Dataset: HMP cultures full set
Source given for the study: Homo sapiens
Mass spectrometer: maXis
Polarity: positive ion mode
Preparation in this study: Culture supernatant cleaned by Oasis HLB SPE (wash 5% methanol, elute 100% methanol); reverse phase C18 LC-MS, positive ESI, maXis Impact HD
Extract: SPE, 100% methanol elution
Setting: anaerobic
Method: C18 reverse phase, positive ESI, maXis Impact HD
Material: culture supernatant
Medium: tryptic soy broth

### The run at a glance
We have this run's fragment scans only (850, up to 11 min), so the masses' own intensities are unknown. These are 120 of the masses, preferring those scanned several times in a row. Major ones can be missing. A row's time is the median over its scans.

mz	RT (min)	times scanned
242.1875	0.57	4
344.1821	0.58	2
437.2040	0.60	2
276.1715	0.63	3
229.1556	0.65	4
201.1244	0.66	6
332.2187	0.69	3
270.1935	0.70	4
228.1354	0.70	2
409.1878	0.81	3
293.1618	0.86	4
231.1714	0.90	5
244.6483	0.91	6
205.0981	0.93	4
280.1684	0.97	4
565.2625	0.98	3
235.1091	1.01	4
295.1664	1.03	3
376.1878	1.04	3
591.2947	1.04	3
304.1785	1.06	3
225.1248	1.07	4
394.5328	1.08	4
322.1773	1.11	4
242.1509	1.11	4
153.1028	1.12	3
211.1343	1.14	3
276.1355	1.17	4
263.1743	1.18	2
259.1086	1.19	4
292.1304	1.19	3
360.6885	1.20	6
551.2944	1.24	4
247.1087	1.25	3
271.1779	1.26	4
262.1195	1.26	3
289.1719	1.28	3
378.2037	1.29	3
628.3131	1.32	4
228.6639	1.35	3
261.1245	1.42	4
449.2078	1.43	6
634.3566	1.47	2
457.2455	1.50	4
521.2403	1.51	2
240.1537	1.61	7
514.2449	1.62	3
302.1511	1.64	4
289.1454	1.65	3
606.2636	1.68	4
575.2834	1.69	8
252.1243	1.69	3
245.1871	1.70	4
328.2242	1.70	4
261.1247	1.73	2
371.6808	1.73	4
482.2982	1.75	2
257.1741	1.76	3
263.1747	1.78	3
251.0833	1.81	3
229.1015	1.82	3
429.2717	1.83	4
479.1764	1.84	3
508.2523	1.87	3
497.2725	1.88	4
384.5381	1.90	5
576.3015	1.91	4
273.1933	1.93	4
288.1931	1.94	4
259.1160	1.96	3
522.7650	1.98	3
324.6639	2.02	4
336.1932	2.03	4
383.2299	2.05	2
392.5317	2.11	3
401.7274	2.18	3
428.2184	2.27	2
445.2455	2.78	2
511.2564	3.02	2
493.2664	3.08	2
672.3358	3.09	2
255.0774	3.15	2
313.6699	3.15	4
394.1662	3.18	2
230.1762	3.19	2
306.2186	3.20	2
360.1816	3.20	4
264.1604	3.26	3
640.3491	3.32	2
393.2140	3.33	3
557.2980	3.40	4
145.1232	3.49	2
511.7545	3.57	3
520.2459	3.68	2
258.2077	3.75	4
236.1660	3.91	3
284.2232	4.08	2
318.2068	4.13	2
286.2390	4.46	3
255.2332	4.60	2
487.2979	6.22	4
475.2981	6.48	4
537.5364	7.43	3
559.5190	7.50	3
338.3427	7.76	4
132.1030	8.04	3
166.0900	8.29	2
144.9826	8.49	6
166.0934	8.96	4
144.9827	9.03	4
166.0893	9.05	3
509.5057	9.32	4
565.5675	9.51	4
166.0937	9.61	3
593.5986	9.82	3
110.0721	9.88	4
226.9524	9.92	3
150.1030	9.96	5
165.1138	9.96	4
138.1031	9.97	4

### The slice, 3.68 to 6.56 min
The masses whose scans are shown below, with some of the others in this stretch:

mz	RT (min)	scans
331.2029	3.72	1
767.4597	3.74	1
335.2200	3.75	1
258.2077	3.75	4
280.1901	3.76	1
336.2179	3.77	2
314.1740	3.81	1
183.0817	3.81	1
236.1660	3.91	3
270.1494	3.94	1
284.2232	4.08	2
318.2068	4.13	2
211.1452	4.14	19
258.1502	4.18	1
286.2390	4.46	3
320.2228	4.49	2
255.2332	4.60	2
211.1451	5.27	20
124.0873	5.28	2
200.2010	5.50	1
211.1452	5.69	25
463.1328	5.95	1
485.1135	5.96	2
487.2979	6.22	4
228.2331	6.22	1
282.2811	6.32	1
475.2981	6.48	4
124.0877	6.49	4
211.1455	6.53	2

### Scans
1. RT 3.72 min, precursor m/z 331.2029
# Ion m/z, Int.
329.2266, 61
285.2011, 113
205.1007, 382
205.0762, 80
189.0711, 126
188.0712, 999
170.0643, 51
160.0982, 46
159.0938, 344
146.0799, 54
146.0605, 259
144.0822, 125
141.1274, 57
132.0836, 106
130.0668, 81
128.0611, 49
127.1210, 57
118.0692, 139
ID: Tentatively Trp-C8:0, CCCCCCCC(=O)NC(Cc1c[nH]c2ccccc12)C(=O)O or a related isomer (C19H26N2O3, [M+H]+). This scan alone may not settle the call. Confidence 0.54.
Structure candidates for C19H26N2O3 [M+H]+, most likely first: Trp-C8:0, CCCCCCCC(=O)NC(Cc1c[nH]c2ccccc12)C(=O)O 0.38 | not listed 0.62
Annotated peaks: 130.0668: C9H8N+ | 141.1274: C9H17O+ | 144.0822: C10H10N+ | 146.0605: C9H8NO+ | 188.0712: C11H10NO2+ | 205.1007: C16H13+

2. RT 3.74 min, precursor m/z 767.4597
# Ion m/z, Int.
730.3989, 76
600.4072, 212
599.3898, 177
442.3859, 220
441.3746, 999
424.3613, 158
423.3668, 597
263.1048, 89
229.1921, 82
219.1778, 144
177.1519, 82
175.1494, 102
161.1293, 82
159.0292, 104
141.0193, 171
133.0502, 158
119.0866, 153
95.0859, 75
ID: Tentative composition C41H67O13+. Confidence 0.84.
Annotated peaks: 95.0859: C7H11+ | 119.0866: C9H11+ | 133.0502: C5H9O4+ | 141.0193: C6H5O4+ | 159.0292: C6H7O5+ | 175.1494: C13H19+ | 423.3668: C30H47O+ | 441.3746: C30H49O2+

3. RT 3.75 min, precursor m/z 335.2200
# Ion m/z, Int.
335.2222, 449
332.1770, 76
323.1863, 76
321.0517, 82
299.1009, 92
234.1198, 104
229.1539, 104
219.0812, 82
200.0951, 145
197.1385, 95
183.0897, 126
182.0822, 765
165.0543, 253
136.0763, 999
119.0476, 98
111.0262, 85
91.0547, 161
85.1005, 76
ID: Low-mass fragments fit 91.0547 C7H7+, 85.1005 C6H13+. Possible markers: 91.0547 (benzyl or tropylium). No confident formula. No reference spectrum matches.

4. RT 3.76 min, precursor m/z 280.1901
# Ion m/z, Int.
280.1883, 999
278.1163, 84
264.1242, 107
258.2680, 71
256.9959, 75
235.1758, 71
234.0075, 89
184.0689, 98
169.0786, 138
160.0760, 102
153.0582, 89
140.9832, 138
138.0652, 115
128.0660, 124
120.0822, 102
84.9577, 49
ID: Tentative composition C14H27NNaO3+. Another ion of the same compound would help confirm this.

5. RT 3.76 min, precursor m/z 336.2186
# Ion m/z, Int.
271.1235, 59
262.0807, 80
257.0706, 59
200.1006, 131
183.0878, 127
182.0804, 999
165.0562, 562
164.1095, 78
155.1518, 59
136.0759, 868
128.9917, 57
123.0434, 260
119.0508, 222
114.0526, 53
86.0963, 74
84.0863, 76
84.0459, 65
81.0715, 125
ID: [M+H]+ of C19H29NO4, probably C10:0 N-Acyl Tyrosine, CCCCCCCCCC(=O)NC(Cc1ccc(O)cc1)C(=O)O. Confidence 0.73. Likely class: Carboxylic acids and derivatives.
Structure candidates for C19H29NO4 [M+H]+, most likely first: C10:0 N-Acyl Tyrosine, CCCCCCCCCC(=O)NC(Cc1ccc(O)cc1)C(=O)O 0.73 | not listed 0.27
Annotated peaks: 84.0459: C4H6NO+ | 86.0963: C5H12N+ | 123.0434: C7H7O2+ | 136.0759: C8H10NO+ tyrosine immonium | 165.0562: C9H9O3+ (*C(Cc1ccc(O)cc1)C(=O)O) | 182.0804: C9H12NO3+ (*NC(Cc1ccc(O)cc1)C(=O)O)

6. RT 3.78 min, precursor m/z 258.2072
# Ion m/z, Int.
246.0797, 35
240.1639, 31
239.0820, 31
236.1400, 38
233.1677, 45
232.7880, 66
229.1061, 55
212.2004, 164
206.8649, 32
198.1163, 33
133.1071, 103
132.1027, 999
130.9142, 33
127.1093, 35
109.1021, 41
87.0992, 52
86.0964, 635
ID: Likely formula C14H27NO3 ([M+H]+, ion C14H28NO3+). This scan alone may not settle the call. Confidence 0.91.
Structure candidates for C14H27NO3 [M+H]+, most likely first: Leu-C8:0, CCCCCCCC(=O)NC(CC(C)C)C(=O)O 0.19 | 2-(3,5-dimethylhexanoylamino)hexanoic acid, CCCCC(NC(=O)CC(C)CC(C)C)C(=O)O 0.03 | not listed 0.78
Annotated peaks: 86.0964: C5H12N+ | 109.1021: C8H13+ | 132.1027: C6H14NO2+ | 212.2004: C13H26NO+ loss of CH2O2

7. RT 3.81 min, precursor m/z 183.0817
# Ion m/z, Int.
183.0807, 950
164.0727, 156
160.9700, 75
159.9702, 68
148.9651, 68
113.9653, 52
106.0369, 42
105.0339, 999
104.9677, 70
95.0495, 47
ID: [M+H]+ of C13H10O, probably Benzophenone, O=C(c1ccccc1)c1ccccc1. Confidence 0.89. Likely class: Benzene and substituted derivatives.
Structure candidates for C13H10O [M+H]+, most likely first: Benzophenone, O=C(c1ccccc1)c1ccccc1 0.89 | not listed 0.11
Annotated peaks: 95.0495: C6H7O+ loss of C7H4 | 105.0339: C7H5O+ benzoyl | 183.0807: C13H11O+ (precursor)

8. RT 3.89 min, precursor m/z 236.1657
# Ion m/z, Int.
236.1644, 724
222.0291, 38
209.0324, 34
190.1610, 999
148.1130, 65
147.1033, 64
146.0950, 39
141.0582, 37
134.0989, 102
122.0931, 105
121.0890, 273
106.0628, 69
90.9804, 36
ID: Likely formula C14H21NO2 ([M+H]+, ion C14H22NO2+). Confidence 0.89. Likely class: Carboxylic acids and derivatives. This scan alone may not settle the call.
Structure candidates for C14H21NO2 [M+H]+, most likely first: 2-(4-ethylanilino)-4-methylpentanoic acid, CCc1ccc(NC(CC(C)C)C(=O)O)cc1 0.12 | not listed 0.88
Annotated peaks: 121.0890: C8H11N+• | 148.1130: C10H14N+ loss of C4H8O2 | 190.1610: C13H20N+ loss of CH2O2 | 236.1644: C14H22NO2+ (precursor)

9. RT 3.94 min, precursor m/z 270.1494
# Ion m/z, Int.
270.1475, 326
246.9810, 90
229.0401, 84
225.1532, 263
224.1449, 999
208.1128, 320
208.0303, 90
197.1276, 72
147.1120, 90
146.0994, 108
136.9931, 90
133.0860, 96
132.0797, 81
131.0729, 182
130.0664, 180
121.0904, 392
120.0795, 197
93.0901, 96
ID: Likely formula C17H19NO2 ([M+H]+, ion C17H20NO2+). Confidence 0.95.
Annotated peaks: 130.0664: C9H8N+ | 131.0729: C9H9N+• | 208.1128: C15H14N+ loss of C2H6O2 | 224.1449: C16H18N+ loss of CH2O2 | 225.1532: C16H19N+• | 270.1475: C17H20NO2+ (precursor)

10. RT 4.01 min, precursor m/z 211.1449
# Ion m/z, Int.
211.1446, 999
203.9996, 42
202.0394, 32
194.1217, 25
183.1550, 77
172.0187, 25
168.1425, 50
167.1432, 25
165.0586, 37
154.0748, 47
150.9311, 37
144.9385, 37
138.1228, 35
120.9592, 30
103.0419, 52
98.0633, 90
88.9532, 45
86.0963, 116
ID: Tentatively Cyclo(proline-leucine), CC(C)CC1NC(=O)C2CCCN2C1=O or a related isomer (C11H18N2O2, [M+H]+).

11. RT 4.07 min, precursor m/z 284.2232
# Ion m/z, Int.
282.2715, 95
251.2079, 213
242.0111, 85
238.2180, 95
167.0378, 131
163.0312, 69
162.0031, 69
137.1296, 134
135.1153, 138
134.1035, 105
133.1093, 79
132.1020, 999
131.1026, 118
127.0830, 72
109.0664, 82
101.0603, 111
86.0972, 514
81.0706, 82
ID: Likely formula C16H29NO3 ([M+H]+, ion C16H30NO3+). Confidence 0.89.
Annotated peaks: 81.0706: C6H9+ | 86.0972: C5H12N+ | 101.0603: C5H9O2+ | 109.0664: C7H9O+ | 132.1020: C6H14NO2+ | 238.2180: C15H28NO+ loss of CH2O2

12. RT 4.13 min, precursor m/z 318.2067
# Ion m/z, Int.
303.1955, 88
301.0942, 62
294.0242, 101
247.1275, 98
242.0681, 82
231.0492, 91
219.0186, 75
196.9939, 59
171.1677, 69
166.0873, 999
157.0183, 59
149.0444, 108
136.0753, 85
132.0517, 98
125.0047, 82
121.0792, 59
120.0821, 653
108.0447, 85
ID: Ion formula C19H28NO3+; adduct and structure open. Confidence 0.98. Likely class: Carboxylic acids and derivatives.
Annotated peaks: 108.0447: C6H6NO+ | 136.0753: C8H10NO+ | 166.0873: C9H12NO2+

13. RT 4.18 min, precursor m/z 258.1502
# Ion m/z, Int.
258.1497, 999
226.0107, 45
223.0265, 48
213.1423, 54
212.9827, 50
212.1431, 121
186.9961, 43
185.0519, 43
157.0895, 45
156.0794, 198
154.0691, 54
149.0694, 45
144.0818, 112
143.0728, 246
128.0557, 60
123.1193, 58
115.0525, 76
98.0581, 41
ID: Tentative composition C16H20NO2+.

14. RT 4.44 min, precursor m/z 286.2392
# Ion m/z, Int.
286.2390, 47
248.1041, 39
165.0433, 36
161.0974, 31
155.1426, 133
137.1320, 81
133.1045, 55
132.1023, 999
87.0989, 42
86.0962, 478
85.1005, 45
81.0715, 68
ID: Tentatively 2-(decanoylamino)hexanoic acid, CCCCCCCCCC(=O)NC(CCCC)C(=O)O or a related isomer (C16H31NO3, [M+H]+). Confidence 0.51.
Annotated peaks: 85.1005: C6H13+ | 86.0962: C5H12N+ | 132.1023: C6H14NO2+ | 137.1320: C10H17+ | 155.1426: C10H19O+ | 286.2390: C16H32NO3+ (precursor)

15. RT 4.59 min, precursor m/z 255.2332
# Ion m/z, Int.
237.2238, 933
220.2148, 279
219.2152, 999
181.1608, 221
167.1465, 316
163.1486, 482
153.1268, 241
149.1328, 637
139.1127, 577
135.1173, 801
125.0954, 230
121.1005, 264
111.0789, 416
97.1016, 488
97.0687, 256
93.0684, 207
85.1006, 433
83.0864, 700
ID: Ion formula C16H31O2+; adduct and structure open. This scan alone may not settle the call. Confidence 0.98.
Annotated peaks: 83.0864: C6H11+ | 85.1006: C6H13+ | 97.1016: C7H13+ | 121.1005: C9H13+ | 125.0954: C8H13O+ | 135.1173: C10H15+ | 139.1127: C9H15O+ | 153.1268: C10H17O+ | 237.2238: C16H29O+ loss of H2O

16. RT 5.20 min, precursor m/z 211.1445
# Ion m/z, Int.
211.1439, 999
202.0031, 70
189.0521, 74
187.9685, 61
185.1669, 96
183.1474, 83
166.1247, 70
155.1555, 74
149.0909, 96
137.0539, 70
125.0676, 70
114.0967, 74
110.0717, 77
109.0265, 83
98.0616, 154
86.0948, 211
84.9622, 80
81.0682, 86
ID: Tentative composition C11H19N2O2+.

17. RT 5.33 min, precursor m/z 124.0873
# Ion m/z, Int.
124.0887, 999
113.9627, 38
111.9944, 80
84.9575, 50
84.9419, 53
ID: Tentative composition C6H10N3+.

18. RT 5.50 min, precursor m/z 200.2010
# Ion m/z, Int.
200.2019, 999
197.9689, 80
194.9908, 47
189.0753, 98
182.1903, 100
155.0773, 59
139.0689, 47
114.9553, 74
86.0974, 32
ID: Likely formula C12H25NO ([M+H]+, ion C12H26NO+).

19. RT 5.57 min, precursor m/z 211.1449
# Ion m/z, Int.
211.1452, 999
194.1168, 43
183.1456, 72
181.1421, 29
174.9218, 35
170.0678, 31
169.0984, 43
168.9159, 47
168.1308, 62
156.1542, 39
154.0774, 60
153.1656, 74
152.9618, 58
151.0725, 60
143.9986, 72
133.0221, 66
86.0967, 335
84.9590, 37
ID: Tentative composition C11H19N2O2+.

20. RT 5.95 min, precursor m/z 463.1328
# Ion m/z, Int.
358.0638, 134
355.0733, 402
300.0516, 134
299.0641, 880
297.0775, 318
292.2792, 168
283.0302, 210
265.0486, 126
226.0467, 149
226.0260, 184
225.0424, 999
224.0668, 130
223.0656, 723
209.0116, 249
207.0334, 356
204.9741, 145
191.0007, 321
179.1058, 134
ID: Likely siloxane background ion. Confidence 0.81.

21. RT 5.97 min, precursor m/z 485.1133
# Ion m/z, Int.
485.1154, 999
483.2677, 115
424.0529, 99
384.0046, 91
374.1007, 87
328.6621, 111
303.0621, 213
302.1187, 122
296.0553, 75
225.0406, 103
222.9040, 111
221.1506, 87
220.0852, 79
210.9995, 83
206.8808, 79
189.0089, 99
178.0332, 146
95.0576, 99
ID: Tentative composition C23H21F3N2NaO3S+. Another ion of the same compound would help confirm this. Confidence 0.55.
Annotated peaks: 95.0576: C3H8N2Na+ | 225.0406: C8H11F2O3S+ | 384.0046: C18H8F3NaO3S+• | 485.1154: C23H21F3N2NaO3S+ (precursor)

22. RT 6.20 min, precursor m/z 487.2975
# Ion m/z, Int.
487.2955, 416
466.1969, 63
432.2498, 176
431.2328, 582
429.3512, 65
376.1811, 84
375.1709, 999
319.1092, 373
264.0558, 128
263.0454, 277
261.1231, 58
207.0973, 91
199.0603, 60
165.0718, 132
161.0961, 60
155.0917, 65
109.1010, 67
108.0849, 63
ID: Likely formula C29H43O4P ([M+H]+, ion C29H44O4P+). This scan alone may not settle the call. Confidence 0.78.
Structure candidates for C29H43O4P [M+H]+, most likely first: CC(C)(C)c1cc2c(c(C(C)(C)C)c1)OP(=O)(O)Oc1c(cc(C(C)(C)C)cc1C(C)(C)C)C2 0.31 | C=CC(C)(C)c1ccc(OP(=O)(O)Oc2ccc(C(C)(C)C)cc2C(C)(C)C)c(C(C)(C)C)c1 0.03 | not listed 0.66
Annotated peaks: 109.1010: C8H13+ | 161.0961: C11H13O+ | 319.1092: C17H20O4P+ | 375.1709: C21H28O4P+ | 431.2328: C25H36O4P+ loss of C4H8 | 487.2955: C29H44O4P+ (precursor)

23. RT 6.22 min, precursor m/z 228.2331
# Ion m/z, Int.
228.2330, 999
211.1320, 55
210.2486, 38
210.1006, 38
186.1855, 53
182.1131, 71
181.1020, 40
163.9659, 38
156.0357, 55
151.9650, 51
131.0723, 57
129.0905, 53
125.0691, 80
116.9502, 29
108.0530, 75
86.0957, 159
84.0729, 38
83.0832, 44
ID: Tentative composition C14H30NO+. This scan alone may not settle the call.

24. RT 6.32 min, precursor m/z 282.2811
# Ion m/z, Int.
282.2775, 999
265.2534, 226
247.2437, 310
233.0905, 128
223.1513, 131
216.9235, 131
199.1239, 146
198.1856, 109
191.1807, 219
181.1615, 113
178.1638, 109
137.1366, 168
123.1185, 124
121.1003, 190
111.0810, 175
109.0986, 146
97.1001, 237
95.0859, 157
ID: Losses from the precursor: H2O + NH3 to 247.2437. Low-mass fragments fit 95.0859 C7H11+. No confident formula. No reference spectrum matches.

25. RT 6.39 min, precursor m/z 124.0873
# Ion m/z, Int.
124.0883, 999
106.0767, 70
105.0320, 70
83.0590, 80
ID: Tentative composition C6H10N3+. This scan alone may not settle the call.

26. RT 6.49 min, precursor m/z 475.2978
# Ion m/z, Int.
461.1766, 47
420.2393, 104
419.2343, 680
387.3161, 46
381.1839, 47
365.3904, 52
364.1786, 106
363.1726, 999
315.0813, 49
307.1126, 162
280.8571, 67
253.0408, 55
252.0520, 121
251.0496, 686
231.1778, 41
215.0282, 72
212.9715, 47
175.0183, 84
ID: Tentatively bis(2,4-ditert-butylphenyl) hydrogen phosphate, CC(C)(C)c1ccc(OP(=O)(O)Oc2ccc(C(C)(C)C)cc2C(C)(C)C)c(C(C)(C)C)c1 (C28H43O4P, [M+H]+). Confidence 0.50.
Structure candidates for C28H43O4P [M+H]+, most likely first: bis(2,4-ditert-butylphenyl) hydrogen phosphate, CC(C)(C)c1ccc(OP(=O)(O)Oc2ccc(C(C)(C)C)cc2C(C)(C)C)c(C(C)(C)C)c1 0.50 | not listed 0.50
Annotated peaks: 307.1126: C16H20O4P+ | 363.1726: C20H28O4P+ | 419.2343: C24H36O4P+ loss of C4H8

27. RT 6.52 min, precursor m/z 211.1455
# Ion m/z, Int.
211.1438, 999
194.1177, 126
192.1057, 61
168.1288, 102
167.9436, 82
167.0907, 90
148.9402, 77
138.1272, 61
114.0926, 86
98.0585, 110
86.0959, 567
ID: Tentative composition C11H19N2O2+. Confidence 0.87.
Structure candidates for C11H18N2O2 [M+H]+, most likely first: Cyclo(proline-leucine), CC(C)CC1NC(=O)C2CCCN2C1=O 0.24 | CCCCC1NC(=O)C2CCCN2C1=O 0.06 | not listed 0.70
Annotated peaks: 86.0959: C5H12N+ | 114.0926: C6H12NO+ loss of C5H7NO | 138.1272: C9H16N+ loss of C2H3NO2 | 194.1177: C11H16NO2+ loss of NH3 | 211.1438: C11H19N2O2+ (precursor)

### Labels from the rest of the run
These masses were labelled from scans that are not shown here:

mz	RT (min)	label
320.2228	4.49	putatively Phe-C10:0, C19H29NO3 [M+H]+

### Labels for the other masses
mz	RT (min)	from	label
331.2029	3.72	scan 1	tentatively Trp-C8:0 or an isomer, C19H26N2O3 [M+H]+
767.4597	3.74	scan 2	tentatively C41H67O13+
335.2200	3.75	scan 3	no label
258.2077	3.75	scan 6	probably C14H27NO3 [M+H]+
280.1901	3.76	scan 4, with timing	probably [M+Na]+ of the molecule that gives 258.2077 (C14H27NO3)
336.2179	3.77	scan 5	likely C10:0 N-Acyl Tyrosine, C19H29NO4 [M+H]+
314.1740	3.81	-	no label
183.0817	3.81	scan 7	likely Benzophenone, C13H10O [M+H]+, usually a lab contaminant
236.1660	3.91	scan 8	probably C14H21NO2 [M+H]+
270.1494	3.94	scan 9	probably C17H19NO2 [M+H]+
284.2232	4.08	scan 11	probably C16H29NO3 [M+H]+
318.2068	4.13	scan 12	C19H28NO3+
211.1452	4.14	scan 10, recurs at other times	tentatively Cyclo(proline-leucine) or an isomer, C11H18N2O2 [M+H]+ (perhaps background, or a peak's tail)
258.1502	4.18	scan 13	tentatively C16H20NO2+
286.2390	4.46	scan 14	tentatively 2-(decanoylamino)hexanoic acid or an isomer, C16H31NO3 [M+H]+
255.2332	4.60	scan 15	probably C16H31O2+
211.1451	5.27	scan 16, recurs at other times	tentatively C11H19N2O2+ (perhaps background, or a peak's tail)
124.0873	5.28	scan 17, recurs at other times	tentatively C6H10N3+ (perhaps background, or a peak's tail)
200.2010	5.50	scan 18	probably C12H25NO [M+H]+
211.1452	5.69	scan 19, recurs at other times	tentatively C11H19N2O2+ (perhaps background, or a peak's tail)
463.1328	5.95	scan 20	probably a siloxane background ion
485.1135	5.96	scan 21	tentatively C23H21F3N2NaO3S+
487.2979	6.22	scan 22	probably C29H43O4P [M+H]+
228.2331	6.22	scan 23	tentatively C14H30NO+
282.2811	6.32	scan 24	no label
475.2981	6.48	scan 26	tentatively bis(2,4-ditert-butylphenyl) hydrogen phosphate, C28H43O4P [M+H]+, usually a lab contaminant
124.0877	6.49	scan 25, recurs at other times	tentatively C6H10N3+ (perhaps background, or a peak's tail)
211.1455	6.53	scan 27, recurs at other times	tentatively C11H19N2O2+ (perhaps background, or a peak's tail)

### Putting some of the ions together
- At 3.75 min, 2 masses probably come from one molecule, C14H27NO3: 258.2077 [M+H]+ and 280.1901 [M+Na]+.